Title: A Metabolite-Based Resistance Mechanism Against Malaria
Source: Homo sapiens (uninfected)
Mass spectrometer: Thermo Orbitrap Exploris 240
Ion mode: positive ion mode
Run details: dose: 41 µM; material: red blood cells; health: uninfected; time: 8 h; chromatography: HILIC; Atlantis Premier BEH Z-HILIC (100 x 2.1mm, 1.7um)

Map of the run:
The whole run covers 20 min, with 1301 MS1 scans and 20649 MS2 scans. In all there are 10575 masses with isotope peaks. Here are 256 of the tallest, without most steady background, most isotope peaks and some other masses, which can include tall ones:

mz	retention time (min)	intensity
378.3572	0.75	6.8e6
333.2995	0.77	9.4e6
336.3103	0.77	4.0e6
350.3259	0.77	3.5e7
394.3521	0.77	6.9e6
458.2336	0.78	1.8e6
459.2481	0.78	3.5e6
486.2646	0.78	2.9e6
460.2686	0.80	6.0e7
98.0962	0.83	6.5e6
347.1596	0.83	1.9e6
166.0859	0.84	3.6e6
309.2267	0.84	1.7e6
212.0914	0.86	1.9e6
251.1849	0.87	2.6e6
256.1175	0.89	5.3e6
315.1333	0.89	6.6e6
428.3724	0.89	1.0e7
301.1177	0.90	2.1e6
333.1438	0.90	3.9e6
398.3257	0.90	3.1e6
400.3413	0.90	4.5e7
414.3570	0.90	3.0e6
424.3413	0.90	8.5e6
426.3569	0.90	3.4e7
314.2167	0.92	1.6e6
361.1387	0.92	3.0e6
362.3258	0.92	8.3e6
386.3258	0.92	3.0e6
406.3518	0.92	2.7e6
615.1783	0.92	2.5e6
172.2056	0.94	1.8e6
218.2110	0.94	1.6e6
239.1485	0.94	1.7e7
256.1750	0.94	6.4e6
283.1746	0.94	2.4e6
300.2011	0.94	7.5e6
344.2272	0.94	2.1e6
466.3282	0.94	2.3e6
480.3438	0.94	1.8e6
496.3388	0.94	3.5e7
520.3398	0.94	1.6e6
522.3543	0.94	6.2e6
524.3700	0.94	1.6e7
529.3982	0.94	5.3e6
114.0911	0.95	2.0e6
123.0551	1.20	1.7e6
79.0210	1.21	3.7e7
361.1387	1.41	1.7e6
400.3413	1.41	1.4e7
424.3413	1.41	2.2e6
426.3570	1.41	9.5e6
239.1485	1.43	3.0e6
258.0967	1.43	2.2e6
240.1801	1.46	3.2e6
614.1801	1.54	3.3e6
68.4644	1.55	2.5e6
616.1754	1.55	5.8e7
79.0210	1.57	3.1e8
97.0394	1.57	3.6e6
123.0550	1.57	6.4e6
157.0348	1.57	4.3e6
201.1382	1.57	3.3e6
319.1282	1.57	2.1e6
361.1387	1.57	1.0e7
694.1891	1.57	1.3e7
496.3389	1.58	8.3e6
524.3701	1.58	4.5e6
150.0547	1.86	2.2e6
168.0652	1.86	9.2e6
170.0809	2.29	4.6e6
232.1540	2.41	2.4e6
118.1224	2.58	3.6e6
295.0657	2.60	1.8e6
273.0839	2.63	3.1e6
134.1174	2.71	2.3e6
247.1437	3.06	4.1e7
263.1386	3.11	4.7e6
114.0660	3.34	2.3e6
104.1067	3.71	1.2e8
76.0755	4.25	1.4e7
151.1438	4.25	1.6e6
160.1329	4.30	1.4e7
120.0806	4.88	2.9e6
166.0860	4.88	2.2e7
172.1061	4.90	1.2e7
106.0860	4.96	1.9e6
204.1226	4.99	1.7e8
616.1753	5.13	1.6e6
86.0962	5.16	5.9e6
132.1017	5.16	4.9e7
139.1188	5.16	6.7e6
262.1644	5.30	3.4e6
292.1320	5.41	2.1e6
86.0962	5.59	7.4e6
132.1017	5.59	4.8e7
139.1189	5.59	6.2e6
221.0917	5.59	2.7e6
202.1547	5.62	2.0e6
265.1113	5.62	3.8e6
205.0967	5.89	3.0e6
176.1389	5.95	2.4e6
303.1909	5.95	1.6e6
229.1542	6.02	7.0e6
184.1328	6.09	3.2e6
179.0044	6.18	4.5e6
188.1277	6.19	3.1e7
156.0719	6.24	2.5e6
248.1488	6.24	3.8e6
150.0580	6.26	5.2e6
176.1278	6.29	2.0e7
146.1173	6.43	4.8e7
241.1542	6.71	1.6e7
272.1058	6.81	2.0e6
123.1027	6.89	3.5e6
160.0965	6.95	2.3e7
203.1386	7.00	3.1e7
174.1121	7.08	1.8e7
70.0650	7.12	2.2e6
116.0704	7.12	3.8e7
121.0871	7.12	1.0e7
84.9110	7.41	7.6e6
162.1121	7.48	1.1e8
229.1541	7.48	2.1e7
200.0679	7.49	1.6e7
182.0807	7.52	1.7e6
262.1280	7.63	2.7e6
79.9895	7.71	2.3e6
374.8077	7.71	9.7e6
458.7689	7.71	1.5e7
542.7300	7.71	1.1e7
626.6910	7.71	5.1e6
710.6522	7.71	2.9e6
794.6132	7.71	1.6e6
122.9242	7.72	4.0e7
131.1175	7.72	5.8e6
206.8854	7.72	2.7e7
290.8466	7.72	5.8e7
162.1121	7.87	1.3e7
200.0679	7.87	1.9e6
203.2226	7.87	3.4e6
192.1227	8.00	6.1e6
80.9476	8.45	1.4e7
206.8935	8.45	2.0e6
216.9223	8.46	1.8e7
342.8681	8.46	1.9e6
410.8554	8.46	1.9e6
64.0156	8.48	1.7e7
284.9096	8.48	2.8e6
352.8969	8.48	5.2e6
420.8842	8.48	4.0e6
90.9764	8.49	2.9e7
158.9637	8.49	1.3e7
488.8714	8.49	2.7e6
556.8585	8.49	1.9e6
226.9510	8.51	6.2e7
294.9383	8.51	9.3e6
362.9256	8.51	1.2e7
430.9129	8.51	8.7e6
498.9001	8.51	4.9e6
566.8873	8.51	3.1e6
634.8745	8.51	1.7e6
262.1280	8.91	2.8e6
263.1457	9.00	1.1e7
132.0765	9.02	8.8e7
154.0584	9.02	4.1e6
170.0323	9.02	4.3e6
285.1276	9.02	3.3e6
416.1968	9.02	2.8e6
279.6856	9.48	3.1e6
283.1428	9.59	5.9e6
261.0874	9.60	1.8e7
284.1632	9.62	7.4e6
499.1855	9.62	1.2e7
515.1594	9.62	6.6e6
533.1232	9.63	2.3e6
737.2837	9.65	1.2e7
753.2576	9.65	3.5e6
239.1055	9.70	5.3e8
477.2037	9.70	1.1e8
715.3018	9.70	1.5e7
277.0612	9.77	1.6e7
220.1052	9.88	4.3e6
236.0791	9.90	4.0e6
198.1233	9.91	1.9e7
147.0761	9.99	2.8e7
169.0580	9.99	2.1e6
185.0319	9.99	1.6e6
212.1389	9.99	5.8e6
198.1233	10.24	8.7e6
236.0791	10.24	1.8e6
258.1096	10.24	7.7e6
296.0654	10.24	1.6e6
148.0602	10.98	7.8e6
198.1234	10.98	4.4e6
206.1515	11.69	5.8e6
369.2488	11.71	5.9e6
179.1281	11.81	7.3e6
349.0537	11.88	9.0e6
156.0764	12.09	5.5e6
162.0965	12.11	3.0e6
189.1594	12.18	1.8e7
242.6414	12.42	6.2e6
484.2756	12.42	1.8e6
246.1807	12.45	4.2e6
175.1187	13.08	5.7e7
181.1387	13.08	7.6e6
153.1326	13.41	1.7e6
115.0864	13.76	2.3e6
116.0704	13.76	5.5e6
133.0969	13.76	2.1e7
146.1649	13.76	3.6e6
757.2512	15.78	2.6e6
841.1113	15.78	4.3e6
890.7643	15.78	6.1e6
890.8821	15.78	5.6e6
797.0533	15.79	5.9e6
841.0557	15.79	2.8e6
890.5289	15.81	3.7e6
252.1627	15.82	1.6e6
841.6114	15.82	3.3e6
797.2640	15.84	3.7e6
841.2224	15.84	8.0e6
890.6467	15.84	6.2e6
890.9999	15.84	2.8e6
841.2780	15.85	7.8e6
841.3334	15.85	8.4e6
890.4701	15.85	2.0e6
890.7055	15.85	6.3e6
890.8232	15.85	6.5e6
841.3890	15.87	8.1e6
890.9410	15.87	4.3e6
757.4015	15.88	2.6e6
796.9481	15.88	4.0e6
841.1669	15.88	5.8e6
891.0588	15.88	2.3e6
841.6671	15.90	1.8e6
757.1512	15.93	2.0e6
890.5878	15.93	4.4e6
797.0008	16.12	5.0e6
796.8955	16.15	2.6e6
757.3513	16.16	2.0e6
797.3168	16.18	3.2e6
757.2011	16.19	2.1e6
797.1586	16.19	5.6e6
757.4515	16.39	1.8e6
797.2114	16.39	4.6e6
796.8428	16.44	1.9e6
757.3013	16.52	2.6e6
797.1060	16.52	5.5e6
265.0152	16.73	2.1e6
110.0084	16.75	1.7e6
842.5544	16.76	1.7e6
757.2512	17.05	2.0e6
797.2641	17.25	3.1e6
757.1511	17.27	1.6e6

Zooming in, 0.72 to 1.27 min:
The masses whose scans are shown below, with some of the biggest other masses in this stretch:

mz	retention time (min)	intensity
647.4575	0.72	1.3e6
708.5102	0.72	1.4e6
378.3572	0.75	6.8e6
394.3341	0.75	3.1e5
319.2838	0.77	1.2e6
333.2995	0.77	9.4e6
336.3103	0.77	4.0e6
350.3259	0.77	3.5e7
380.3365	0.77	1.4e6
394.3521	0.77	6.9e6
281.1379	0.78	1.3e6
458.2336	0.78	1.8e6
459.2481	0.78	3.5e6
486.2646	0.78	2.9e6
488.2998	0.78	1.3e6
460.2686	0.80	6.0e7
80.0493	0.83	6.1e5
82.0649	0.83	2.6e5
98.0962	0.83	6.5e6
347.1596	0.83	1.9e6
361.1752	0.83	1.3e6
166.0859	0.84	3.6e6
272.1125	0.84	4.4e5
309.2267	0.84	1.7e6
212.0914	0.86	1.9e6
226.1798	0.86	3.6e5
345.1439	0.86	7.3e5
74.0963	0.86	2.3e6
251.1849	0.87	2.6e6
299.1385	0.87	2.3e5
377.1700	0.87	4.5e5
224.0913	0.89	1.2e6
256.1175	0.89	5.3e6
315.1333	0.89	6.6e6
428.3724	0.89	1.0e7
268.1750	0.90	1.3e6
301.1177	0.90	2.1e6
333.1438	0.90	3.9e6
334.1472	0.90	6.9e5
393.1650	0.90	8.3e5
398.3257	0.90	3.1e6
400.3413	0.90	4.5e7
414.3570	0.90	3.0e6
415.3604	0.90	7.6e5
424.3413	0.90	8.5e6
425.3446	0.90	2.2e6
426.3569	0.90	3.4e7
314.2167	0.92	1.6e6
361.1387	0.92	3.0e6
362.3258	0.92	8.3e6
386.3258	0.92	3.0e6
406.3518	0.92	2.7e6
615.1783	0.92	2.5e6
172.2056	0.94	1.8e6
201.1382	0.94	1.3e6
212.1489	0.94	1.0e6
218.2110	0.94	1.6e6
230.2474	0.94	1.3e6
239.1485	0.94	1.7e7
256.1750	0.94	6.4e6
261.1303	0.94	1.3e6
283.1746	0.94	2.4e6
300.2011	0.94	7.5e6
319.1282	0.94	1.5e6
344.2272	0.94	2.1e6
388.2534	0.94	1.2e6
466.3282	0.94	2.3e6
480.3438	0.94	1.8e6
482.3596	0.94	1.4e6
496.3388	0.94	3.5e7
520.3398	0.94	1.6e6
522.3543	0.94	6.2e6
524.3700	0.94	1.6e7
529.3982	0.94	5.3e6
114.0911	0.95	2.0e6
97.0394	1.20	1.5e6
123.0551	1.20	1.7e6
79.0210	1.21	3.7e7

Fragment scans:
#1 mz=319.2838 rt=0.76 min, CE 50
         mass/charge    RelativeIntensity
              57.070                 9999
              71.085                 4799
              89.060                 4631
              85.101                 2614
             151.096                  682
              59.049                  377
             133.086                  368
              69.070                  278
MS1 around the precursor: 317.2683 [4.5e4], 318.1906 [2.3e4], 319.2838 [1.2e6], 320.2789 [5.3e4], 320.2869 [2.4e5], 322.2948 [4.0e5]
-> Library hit: Triethylene Glycol Monododecyl Ether; C18H38O4; [M+H]+; CCCCCCCCCCCCOCCOCCOCCO. Chain, branch and double-bond positions are not determined.
Fragment ions: 57.070 = C4H9+; 59.049 = C3H7O+; 69.070 = C5H9+; 71.085 = C5H11+; 85.101 = C6H13+; 151.096 = C6H15O4+ (C12H24 lost)

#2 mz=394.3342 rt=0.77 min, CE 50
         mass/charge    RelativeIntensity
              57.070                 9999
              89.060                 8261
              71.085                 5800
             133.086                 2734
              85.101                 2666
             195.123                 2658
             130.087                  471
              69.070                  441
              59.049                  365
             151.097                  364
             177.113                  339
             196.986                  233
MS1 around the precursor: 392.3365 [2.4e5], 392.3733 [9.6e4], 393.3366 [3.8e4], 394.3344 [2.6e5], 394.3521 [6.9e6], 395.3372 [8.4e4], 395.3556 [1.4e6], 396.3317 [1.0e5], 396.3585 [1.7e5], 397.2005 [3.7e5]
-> By mass alone: 133.086 C6H13O3+, 89.060 C4H9O2+, 85.101 C6H13+, 71.085 C5H11+, 57.070 C4H9+. The spectrum may be mixed.

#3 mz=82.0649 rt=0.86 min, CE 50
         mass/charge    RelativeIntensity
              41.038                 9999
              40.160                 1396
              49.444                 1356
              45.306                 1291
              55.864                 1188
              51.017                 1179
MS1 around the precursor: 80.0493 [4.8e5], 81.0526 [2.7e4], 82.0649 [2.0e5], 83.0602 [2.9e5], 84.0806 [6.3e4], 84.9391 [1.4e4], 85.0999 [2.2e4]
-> Ion formula C5H8N+; adduct and structure open. A better scan would help confirm this. Estimated probability 0.96.
Fragment ions: 41.038 = C3H5+ (C2H3N lost)

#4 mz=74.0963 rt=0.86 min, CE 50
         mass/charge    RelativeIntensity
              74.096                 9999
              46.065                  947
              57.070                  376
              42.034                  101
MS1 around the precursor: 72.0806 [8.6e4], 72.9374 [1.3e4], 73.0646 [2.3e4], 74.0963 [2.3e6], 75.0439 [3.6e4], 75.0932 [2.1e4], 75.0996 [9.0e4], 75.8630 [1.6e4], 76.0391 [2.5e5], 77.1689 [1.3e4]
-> Ion formula C4H12N+; adduct and structure open. Estimated probability 1.00. Class: Organonitrogen compounds.
Fragment ions: 46.065 = C2H8N+ (C2H4 lost); 57.070 = C4H9+ (NH3 lost); 74.096 = precursor

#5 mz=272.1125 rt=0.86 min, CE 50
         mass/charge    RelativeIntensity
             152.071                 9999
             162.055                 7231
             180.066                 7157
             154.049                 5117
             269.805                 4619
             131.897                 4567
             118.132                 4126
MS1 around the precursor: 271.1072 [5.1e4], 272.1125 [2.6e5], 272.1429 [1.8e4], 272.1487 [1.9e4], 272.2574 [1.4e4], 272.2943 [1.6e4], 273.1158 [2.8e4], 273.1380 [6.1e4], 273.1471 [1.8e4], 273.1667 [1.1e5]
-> Likely formula C12H17NO6 ([M+H]+, ion C12H18NO6+). Estimated probability 0.85.
Fragment ions: 152.071 = C8H10NO2+ (C4H8O4 lost); 154.049 = C7H8NO3+ (C5H10O3 lost); 162.055 = C9H8NO2+; 180.066 = C9H10NO3+ (C3H8O3 lost)

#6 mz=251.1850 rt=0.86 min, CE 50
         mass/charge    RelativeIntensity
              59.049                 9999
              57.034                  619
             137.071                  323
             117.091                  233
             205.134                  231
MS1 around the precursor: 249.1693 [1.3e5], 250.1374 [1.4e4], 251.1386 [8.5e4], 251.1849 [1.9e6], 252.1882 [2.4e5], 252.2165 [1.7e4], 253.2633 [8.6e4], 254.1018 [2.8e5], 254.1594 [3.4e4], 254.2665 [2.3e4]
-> [M+H]+ of C12H26O5; best candidate, uncertain: Tetrapropylene glycol, CC(O)COC(C)COC(C)COC(C)CO. Estimated probability 0.52.
Structure candidates for C12H26O5 [M+H]+, most likely first: Tetrapropylene glycol, CC(O)COC(C)COC(C)COC(C)CO, p=52%; CC(O)COCC(C)OC(C)COCC(C)O, p=7%; 1-[2-[2-(2-hydroxypropoxy)propoxy]propoxy]propan-2-ol, CC(O)COCC(C)OCC(C)OCC(C)O, p=6%; 3-[3-[3-(3-hydroxypropoxy)propoxy]propoxy]propan-1-ol, OCCCOCCCOCCCOCCCO, p=4%; not listed, p=31%
Fragment ions: 57.034 = C3H5O+; 59.049 = C3H7O+ (C9H20O4 lost)

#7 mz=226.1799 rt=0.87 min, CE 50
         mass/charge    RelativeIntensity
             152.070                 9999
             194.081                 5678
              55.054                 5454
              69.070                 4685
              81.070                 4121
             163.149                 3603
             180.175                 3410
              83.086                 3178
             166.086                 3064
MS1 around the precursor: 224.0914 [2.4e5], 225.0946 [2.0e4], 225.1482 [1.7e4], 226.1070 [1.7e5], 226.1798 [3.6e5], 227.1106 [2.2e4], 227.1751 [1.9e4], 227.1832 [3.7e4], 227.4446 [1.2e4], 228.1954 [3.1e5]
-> Best ion formula, uncertain: C13H24NO2+.

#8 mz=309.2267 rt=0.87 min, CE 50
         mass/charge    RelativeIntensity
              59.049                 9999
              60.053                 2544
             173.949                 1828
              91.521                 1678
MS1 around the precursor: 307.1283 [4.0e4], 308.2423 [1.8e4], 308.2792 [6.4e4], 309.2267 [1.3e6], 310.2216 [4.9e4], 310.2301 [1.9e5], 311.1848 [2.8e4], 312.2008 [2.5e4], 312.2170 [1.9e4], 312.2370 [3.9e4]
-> Tentatively PPG (5), CC(O)COC(C)COC(C)COC(C)COC(C)CO or a related isomer (C15H32O6, [M+H]+). Estimated probability 0.56.
Structure candidates for C15H32O6 [M+H]+, most likely first: PPG (5), CC(O)COC(C)COC(C)COC(C)COC(C)CO, p=42%; not listed, p=58%
Fragment ions: 59.049 = C3H7O+

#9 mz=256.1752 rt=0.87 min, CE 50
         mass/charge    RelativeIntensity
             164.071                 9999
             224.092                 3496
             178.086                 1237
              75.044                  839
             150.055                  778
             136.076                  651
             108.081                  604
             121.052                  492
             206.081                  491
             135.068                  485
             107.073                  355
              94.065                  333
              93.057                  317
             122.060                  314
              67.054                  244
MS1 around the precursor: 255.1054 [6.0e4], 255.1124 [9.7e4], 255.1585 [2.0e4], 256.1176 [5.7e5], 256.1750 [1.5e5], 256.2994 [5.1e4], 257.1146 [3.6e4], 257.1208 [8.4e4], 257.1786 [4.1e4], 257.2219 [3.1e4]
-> Ion formula C10H26NO6+; adduct and structure open. A better scan would help confirm this. Some main peaks are unassigned, so the spectrum may be mixed. The spectrum may be mixed.

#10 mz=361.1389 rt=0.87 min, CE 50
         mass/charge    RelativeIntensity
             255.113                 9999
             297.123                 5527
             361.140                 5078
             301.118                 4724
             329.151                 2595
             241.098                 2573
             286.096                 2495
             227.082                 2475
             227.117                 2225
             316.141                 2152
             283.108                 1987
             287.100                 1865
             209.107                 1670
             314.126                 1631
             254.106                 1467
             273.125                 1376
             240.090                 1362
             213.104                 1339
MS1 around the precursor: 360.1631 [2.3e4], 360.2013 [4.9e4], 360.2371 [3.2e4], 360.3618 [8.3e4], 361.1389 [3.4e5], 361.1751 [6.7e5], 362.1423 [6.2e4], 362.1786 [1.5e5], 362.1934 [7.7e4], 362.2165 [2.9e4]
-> Best ion formula, uncertain: C18H21N2O6+. Estimated probability 0.79. The spectrum may be mixed.
Fragment ions: 209.107 = C14H13N2+ (C4H8O6 lost); 227.082 = C13H11N2O2+ (C5H10O4 lost); 227.117 = C14H15N2O+ (C4H6O5 lost); 241.098 = C14H13N2O2+ (C4H8O4 lost); 255.113 = C15H15N2O2+ (C3H6O4 lost); 283.108 = C16H15N2O3+ (C2H6O3 lost); 297.123 = C17H17N2O3+ (CH2O2 + H2O lost); 301.118 = C16H17N2O4+ (C2H4O2 lost); 314.126 = C17H18N2O4+•; 316.141 = C17H20N2O4+•; 361.140 = precursor

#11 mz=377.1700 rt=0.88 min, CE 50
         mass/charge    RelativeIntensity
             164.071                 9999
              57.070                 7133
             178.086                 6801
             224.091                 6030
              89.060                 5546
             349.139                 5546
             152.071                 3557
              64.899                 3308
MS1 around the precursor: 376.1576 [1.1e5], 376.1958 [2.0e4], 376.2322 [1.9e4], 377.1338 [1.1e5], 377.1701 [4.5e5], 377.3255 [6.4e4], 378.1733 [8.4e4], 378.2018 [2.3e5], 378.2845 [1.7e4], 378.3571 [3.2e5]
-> Best ion formula, uncertain: C19H25N2O6+. A better scan would help confirm this. Estimated probability 0.75.
Fragment ions: 57.070 = C4H9+; 89.060 = C4H9O2+; 152.071 = C8H10NO2+; 164.071 = C9H10NO2+; 178.086 = C10H12NO2+ (C9H13NO4 lost); 224.091 = C11H14NO4+ (C8H11NO2 lost); 349.139 = C17H21N2O6+ (C2H4 lost)

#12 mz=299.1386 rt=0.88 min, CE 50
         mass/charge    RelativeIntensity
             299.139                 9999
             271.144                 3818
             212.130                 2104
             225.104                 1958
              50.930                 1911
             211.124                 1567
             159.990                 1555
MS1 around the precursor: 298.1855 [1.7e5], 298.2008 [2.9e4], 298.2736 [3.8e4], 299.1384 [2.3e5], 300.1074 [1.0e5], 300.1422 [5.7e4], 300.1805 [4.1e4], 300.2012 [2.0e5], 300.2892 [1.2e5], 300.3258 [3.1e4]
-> Best ion formula, uncertain: C17H19N2O3+. A better scan would help confirm this.

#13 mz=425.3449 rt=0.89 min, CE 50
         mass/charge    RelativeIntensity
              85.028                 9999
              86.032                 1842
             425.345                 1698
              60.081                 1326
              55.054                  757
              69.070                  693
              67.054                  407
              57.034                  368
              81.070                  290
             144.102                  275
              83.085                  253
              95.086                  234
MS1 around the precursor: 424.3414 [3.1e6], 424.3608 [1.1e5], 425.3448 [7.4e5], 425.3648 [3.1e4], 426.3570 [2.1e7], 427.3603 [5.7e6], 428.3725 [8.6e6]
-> Ion formula C25H46NO4+; adduct and structure open. Estimated probability 0.91. Class: Fatty Acyls. The selected precursor is its M+1 isotope peak.

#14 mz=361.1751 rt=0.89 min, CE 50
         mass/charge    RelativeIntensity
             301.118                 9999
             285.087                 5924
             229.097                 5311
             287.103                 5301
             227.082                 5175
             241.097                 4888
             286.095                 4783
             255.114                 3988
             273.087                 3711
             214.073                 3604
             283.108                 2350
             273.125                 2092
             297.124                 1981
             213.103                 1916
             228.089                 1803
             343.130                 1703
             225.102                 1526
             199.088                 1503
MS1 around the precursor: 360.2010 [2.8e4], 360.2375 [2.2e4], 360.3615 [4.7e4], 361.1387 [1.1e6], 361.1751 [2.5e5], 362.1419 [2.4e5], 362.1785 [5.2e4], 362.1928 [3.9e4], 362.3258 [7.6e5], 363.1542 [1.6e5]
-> Likely formula C19H24N2O5 ([M+H]+, ion C19H25N2O5+). A better scan would help confirm this. Estimated probability 0.80. The spectrum may be mixed.
Fragment ions: 213.103 = C13H13N2O+ (C6H12O4 lost); 214.073 = C12H10N2O2+•; 225.102 = C14H13N2O+ (C5H12O4 lost); 228.089 = C13H12N2O2+•; 229.097 = C13H13N2O2+ (C6H12O3 lost); 241.097 = C14H13N2O2+ (C5H12O3 lost); 273.087 = C14H13N2O4+ (C5H12O lost); 283.108 = C16H15N2O3+; 286.095 = C15H14N2O4+•; 287.103 = C15H15N2O4+ (C4H10O lost); 301.118 = C16H17N2O4+ (C3H8O lost)

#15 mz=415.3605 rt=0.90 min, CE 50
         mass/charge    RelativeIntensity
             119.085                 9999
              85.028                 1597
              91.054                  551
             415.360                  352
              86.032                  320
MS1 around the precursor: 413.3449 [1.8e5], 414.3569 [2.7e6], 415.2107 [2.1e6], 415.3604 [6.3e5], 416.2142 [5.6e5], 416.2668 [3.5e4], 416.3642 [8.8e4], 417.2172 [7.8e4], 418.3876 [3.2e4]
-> Ion formula C24H48NO4+; adduct and structure open. Estimated probability 0.98. Class: Fatty Acyls. The selected precursor is its M+1 isotope peak. The spectrum may be mixed.

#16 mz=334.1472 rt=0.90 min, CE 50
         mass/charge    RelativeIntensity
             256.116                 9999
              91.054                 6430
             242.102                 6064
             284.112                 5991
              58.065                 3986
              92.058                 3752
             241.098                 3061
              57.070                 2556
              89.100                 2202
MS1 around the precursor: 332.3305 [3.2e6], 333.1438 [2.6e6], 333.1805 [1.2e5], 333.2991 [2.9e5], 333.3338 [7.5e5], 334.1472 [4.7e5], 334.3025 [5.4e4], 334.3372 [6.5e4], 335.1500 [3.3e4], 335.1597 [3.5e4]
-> Best ion formula, uncertain: C17H21N2O5+. The selected precursor is its M+1 isotope peak. Estimated probability 0.89.

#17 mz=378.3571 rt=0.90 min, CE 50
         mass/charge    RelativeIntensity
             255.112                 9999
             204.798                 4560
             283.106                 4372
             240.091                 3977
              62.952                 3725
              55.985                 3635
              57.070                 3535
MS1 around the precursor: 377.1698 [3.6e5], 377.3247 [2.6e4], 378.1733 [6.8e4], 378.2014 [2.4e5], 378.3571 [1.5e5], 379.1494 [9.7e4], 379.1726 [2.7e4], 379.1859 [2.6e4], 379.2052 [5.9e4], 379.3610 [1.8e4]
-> Ion formula C21H48NO4+; adduct and structure open. A better scan would help confirm this. Some main peaks are unassigned, so the spectrum may be mixed. The spectrum may be mixed.

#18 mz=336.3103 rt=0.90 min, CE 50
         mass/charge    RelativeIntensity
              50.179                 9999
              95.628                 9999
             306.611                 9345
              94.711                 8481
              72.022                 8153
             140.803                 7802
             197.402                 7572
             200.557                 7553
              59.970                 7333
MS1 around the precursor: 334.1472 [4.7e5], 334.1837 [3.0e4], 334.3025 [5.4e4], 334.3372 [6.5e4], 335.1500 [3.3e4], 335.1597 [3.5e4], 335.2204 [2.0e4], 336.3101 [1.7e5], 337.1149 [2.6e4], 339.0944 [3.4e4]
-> Appears at about the same time as scan 1, and together they fit one molecule, C18H38O4, as [M+H]+ there and [M+NH4]+ here. The ion is then C18H42NO4+.

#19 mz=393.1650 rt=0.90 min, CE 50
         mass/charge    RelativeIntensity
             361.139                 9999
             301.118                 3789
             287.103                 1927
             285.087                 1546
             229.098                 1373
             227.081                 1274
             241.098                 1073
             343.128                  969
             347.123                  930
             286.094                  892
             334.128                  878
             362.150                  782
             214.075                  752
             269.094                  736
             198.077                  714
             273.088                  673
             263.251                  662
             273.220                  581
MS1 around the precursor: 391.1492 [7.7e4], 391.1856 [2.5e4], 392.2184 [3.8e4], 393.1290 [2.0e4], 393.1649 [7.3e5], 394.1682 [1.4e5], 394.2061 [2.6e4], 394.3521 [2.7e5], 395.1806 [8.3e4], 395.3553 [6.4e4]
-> Best ion formula, uncertain: C19H25N2O7+. Estimated probability 0.70.
Fragment ions: 227.081 = C13H11N2O2+ (C6H14O5 lost); 229.098 = C13H13N2O2+ (C6H12O5 lost); 287.103 = C15H15N2O4+ (C4H10O3 lost); 301.118 = C16H17N2O4+ (C3H8O3 lost); 334.128 = C17H20NO6+ (C2H5NO lost); 343.128 = C18H19N2O5+; 347.123 = C17H19N2O6+ (C2H6O lost); 361.139 = C18H21N2O6+ (CH4O lost)

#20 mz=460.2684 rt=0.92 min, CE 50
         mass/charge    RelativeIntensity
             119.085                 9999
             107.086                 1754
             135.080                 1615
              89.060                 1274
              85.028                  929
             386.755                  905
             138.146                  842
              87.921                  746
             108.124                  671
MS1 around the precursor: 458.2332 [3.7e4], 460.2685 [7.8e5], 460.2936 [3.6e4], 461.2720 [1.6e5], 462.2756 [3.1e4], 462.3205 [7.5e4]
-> Best ion formula, uncertain: C26H38NO6+. A better scan would help confirm this. Estimated probability 0.70.
Fragment ions: 85.028 = C4H5O2+; 107.086 = C8H11+; 119.085 = C9H11+; 135.080 = C9H11O+

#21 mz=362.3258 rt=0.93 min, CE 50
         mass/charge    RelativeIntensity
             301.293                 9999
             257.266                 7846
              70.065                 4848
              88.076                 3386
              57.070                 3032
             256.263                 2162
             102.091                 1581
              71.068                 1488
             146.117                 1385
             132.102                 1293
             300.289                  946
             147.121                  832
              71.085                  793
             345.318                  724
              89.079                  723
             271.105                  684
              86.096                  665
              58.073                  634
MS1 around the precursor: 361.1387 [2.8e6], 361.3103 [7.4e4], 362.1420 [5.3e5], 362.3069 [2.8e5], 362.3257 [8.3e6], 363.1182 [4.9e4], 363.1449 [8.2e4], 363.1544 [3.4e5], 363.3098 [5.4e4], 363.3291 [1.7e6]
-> Likely formula C20H44NO4 ([M]+, ion C20H44NO4+).

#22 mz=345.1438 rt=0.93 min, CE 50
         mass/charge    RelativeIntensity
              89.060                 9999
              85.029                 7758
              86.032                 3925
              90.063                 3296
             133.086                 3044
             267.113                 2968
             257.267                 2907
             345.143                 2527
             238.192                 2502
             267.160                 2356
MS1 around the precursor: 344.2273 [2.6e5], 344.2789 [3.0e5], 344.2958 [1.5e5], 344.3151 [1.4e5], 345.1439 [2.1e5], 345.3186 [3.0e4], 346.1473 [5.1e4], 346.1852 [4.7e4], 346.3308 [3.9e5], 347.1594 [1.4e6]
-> Best ion formula, uncertain: C18H21N2O5+. A better scan would help confirm this. Estimated probability 0.78.
Fragment ions: 85.029 = C4H5O2+; 267.113 = C16H15N2O2+ (C2H6O3 lost); 345.143 = precursor

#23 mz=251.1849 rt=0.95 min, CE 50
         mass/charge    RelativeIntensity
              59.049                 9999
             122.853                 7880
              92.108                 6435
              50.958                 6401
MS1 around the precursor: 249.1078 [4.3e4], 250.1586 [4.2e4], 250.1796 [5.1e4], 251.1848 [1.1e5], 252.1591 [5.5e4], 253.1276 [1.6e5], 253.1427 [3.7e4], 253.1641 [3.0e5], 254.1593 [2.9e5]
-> Best ion formula, uncertain: C12H27O5+. Some main peaks are unassigned, so the spectrum may be mixed.

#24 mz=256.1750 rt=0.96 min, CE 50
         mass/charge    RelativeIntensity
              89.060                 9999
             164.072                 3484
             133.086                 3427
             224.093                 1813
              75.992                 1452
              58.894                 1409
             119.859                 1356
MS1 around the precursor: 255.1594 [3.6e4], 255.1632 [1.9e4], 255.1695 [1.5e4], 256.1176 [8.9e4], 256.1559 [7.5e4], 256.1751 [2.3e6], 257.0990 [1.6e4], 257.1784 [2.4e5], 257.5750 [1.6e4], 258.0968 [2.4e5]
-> [M+NH4]+ of C10H22O6; best candidate, uncertain: pentaethylene glycol, OCCOCCOCCOCCOCCO. A better scan would help confirm this. Estimated probability 0.55.
Structure candidates for C10H22O6 [M+NH4]+, most likely first: pentaethylene glycol, OCCOCCOCCOCCOCCO, p=55%; not listed, p=45%
Fragment ions: 89.060 = C4H9O2+; 133.086 = C6H13O3+

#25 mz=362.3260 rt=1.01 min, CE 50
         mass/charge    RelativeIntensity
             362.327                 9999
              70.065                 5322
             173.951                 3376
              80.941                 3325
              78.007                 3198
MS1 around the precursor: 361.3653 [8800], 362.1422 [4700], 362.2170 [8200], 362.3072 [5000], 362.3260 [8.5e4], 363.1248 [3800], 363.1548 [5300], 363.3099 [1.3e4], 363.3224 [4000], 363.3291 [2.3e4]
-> Ion formula C20H44NO4+; adduct and structure open. A better scan would help confirm this.

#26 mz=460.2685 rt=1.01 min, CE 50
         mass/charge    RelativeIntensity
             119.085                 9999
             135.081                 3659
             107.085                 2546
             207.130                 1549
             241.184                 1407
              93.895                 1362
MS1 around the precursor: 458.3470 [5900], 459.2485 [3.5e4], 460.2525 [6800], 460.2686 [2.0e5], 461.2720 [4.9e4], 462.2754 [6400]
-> Best ion formula, uncertain: C26H38NO6+. A better scan would help confirm this. Estimated probability 0.70.
Fragment ions: 107.085 = C8H11+; 119.085 = C9H11+; 135.081 = C9H11O+

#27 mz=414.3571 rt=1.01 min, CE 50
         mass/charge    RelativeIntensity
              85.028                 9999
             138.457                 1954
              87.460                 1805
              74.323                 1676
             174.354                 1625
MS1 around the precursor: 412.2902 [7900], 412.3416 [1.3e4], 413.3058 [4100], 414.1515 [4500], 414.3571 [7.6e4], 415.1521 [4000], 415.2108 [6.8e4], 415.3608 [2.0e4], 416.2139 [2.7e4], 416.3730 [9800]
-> Ion formula C24H48NO4+; adduct and structure open. A better scan would help confirm this. Estimated probability 0.97.
Fragment ions: 85.028 = C4H5O2+

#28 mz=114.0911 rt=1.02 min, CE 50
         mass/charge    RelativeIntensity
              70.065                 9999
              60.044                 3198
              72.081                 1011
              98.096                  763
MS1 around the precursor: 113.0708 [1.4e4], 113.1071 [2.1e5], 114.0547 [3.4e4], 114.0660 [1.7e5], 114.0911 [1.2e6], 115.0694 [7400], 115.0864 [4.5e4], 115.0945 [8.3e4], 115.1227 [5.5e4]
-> Likely formula C6H11NO ([M+H]+, ion C6H12NO+). Estimated probability 0.75.
Structure candidates for C6H11NO [M+H]+, most likely first: 2,4,5-trimethyl-2,5-dihydro-1,3-oxazole, CC1=NC(C)OC1C, p=19%; not listed, p=81%
Fragment ions: 60.044 = C2H6NO+ (C4H6 lost); 70.065 = C4H8N+ (C2H4O lost); 72.081 = C4H10N+ (C2H2O lost)

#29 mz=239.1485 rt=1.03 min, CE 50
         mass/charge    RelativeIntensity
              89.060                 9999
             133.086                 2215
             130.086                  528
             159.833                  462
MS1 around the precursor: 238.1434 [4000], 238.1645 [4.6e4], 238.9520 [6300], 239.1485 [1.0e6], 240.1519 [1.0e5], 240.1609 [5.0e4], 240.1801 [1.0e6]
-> [M+H]+ of C10H22O6; best candidate, uncertain: pentaethylene glycol, OCCOCCOCCOCCOCCO. Estimated probability 0.59.
Structure candidates for C10H22O6 [M+H]+, most likely first: pentaethylene glycol, OCCOCCOCCOCCOCCO, p=59%; not listed, p=41%
Fragment ions: 89.060 = C4H9O2+ (C6H14O4 lost); 133.086 = C6H13O3+ (C4H10O3 lost)

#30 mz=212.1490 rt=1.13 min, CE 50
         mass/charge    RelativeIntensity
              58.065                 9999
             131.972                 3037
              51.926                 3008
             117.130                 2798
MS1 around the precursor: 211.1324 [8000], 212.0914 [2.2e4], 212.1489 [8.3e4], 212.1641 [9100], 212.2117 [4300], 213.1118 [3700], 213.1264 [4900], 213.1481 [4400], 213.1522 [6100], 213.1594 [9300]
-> Best ion formula, uncertain: C8H22NO5+. Estimated probability 0.60.
Fragment ions: 58.065 = C3H8N+

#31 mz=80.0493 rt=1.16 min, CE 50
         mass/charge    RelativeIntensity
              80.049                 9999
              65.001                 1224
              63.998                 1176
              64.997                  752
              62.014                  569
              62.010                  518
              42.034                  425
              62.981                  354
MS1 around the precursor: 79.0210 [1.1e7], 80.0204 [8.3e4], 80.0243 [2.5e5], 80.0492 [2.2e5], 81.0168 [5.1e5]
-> Best ion formula, uncertain: C5H6N+. May be an in-source fragment. The spectrum may be mixed.

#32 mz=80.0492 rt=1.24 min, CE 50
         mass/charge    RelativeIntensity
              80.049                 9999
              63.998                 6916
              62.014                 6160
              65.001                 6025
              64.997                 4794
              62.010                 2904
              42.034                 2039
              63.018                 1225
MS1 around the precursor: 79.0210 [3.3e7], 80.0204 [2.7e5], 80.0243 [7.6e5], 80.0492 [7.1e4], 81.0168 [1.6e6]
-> Best ion formula, uncertain: C5H6N+. The spectrum may be mixed.

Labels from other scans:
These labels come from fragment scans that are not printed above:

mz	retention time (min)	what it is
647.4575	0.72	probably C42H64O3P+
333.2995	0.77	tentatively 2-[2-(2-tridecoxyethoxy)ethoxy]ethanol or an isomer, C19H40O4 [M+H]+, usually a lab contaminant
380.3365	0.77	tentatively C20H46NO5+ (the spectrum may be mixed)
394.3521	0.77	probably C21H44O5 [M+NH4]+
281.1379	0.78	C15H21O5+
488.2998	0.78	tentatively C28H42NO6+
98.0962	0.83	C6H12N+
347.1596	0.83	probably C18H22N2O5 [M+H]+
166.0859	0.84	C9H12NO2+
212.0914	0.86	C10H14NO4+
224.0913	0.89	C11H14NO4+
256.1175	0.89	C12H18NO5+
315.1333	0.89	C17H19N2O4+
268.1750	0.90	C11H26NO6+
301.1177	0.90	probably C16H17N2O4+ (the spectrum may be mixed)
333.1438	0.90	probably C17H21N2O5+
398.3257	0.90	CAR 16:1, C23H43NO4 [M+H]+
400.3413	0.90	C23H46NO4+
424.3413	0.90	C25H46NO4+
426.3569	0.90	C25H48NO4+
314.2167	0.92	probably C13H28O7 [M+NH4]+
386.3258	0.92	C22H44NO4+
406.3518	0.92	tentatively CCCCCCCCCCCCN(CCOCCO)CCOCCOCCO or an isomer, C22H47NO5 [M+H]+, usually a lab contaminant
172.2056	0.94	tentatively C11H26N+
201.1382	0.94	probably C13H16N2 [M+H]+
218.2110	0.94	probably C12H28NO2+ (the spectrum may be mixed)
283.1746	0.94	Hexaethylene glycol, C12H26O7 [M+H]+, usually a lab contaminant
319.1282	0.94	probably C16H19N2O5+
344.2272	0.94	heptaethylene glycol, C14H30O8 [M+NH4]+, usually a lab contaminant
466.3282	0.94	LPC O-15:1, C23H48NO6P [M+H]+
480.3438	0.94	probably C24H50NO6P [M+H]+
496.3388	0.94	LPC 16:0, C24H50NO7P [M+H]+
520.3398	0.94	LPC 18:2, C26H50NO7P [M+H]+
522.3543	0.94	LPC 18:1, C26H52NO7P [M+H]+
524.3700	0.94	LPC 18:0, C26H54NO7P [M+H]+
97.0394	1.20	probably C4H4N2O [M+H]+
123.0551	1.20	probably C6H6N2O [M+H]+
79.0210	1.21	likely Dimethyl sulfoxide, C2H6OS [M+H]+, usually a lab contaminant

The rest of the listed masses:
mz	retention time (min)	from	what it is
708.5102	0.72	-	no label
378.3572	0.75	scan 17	probably C21H48NO4+ (the spectrum may be mixed)
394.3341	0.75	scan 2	no label
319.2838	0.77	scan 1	putatively Triethylene Glycol Monododecyl Ether or an isomer, C18H38O4 [M+H]+, usually a lab contaminant
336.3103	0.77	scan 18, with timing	probably [M+NH4]+ of the molecule that gives 319.2838 (putatively Triethylene Glycol Monododecyl Ether or an isomer), usually a lab contaminant
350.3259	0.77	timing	probably [M+NH4]+ of the molecule that gives 333.2995 (tentatively 2-[2-(2-tridecoxyethoxy)ethoxy]ethanol or an isomer), usually a lab contaminant
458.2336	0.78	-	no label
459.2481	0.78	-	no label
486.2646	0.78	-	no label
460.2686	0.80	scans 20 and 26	tentatively C26H38NO6+
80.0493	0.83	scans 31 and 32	tentatively C5H6N+ (the spectrum may be mixed)
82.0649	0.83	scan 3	probably C5H8N+
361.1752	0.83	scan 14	probably C19H24N2O5 [M+H]+ (the spectrum may be mixed)
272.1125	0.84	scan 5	probably C12H17NO6 [M+H]+
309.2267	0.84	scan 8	tentatively PPG (5) or an isomer, C15H32O6 [M+H]+, usually a lab contaminant
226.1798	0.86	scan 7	tentatively C13H24NO2+
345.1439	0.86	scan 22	tentatively C18H21N2O5+
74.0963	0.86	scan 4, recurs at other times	C4H12N+ (perhaps background, or a peak's tail)
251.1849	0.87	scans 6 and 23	tentatively Tetrapropylene glycol, C12H26O5 [M+H]+, usually a lab contaminant
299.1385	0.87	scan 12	tentatively C17H19N2O3+
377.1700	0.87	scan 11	tentatively C19H25N2O6+
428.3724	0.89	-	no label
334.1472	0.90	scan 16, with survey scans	probably an isotope peak of 333.1438
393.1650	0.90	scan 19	tentatively C19H25N2O7+
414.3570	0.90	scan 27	probably C24H48NO4+
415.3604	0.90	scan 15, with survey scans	probably an isotope peak of 414.3570
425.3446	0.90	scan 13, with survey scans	probably an isotope peak of 424.3413
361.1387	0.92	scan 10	tentatively C18H21N2O6+ (the spectrum may be mixed)
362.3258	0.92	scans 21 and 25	probably C20H44NO4 [M]+
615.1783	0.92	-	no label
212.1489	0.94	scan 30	tentatively C8H22NO5+
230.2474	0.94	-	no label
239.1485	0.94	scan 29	tentatively pentaethylene glycol, C10H22O6 [M+H]+, usually a lab contaminant
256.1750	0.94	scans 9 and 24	tentatively pentaethylene glycol, C10H22O6 [M+NH4]+, usually a lab contaminant
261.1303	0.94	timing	probably [M+Na]+ of the molecule that gives 239.1485 (tentatively pentaethylene glycol), usually a lab contaminant
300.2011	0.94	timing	probably [M+NH4]+ of the molecule that gives 283.1746 (Hexaethylene glycol), usually a lab contaminant
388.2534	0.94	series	likely a PEG-type polymer or detergent, one of a series with steps of C2H4O
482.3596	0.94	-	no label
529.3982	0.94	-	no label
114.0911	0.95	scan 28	probably C6H11NO [M+H]+

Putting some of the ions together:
- At 0.77 min, 2 masses probably come from one molecule, putatively Triethylene Glycol Monododecyl Ether or an isomer (C18H38O4), usually a lab contaminant: 319.2838 [M+H]+ and 336.3103 [M+NH4]+.
- At 0.77 min, 2 masses probably come from one molecule, tentatively 2-[2-(2-tridecoxyethoxy)ethoxy]ethanol or an isomer (C19H40O4), usually a lab contaminant: 333.2995 [M+H]+ and 350.3259 [M+NH4]+.
- At 0.94 min, 2 masses probably come from one molecule, Hexaethylene glycol (C12H26O7), usually a lab contaminant: 283.1746 [M+H]+ and 300.2011 [M+NH4]+.
- At 0.94 min, 2 masses probably come from one molecule, tentatively pentaethylene glycol (C10H22O6), usually a lab contaminant: 239.1485 [M+H]+ and 261.1303 [M+Na]+.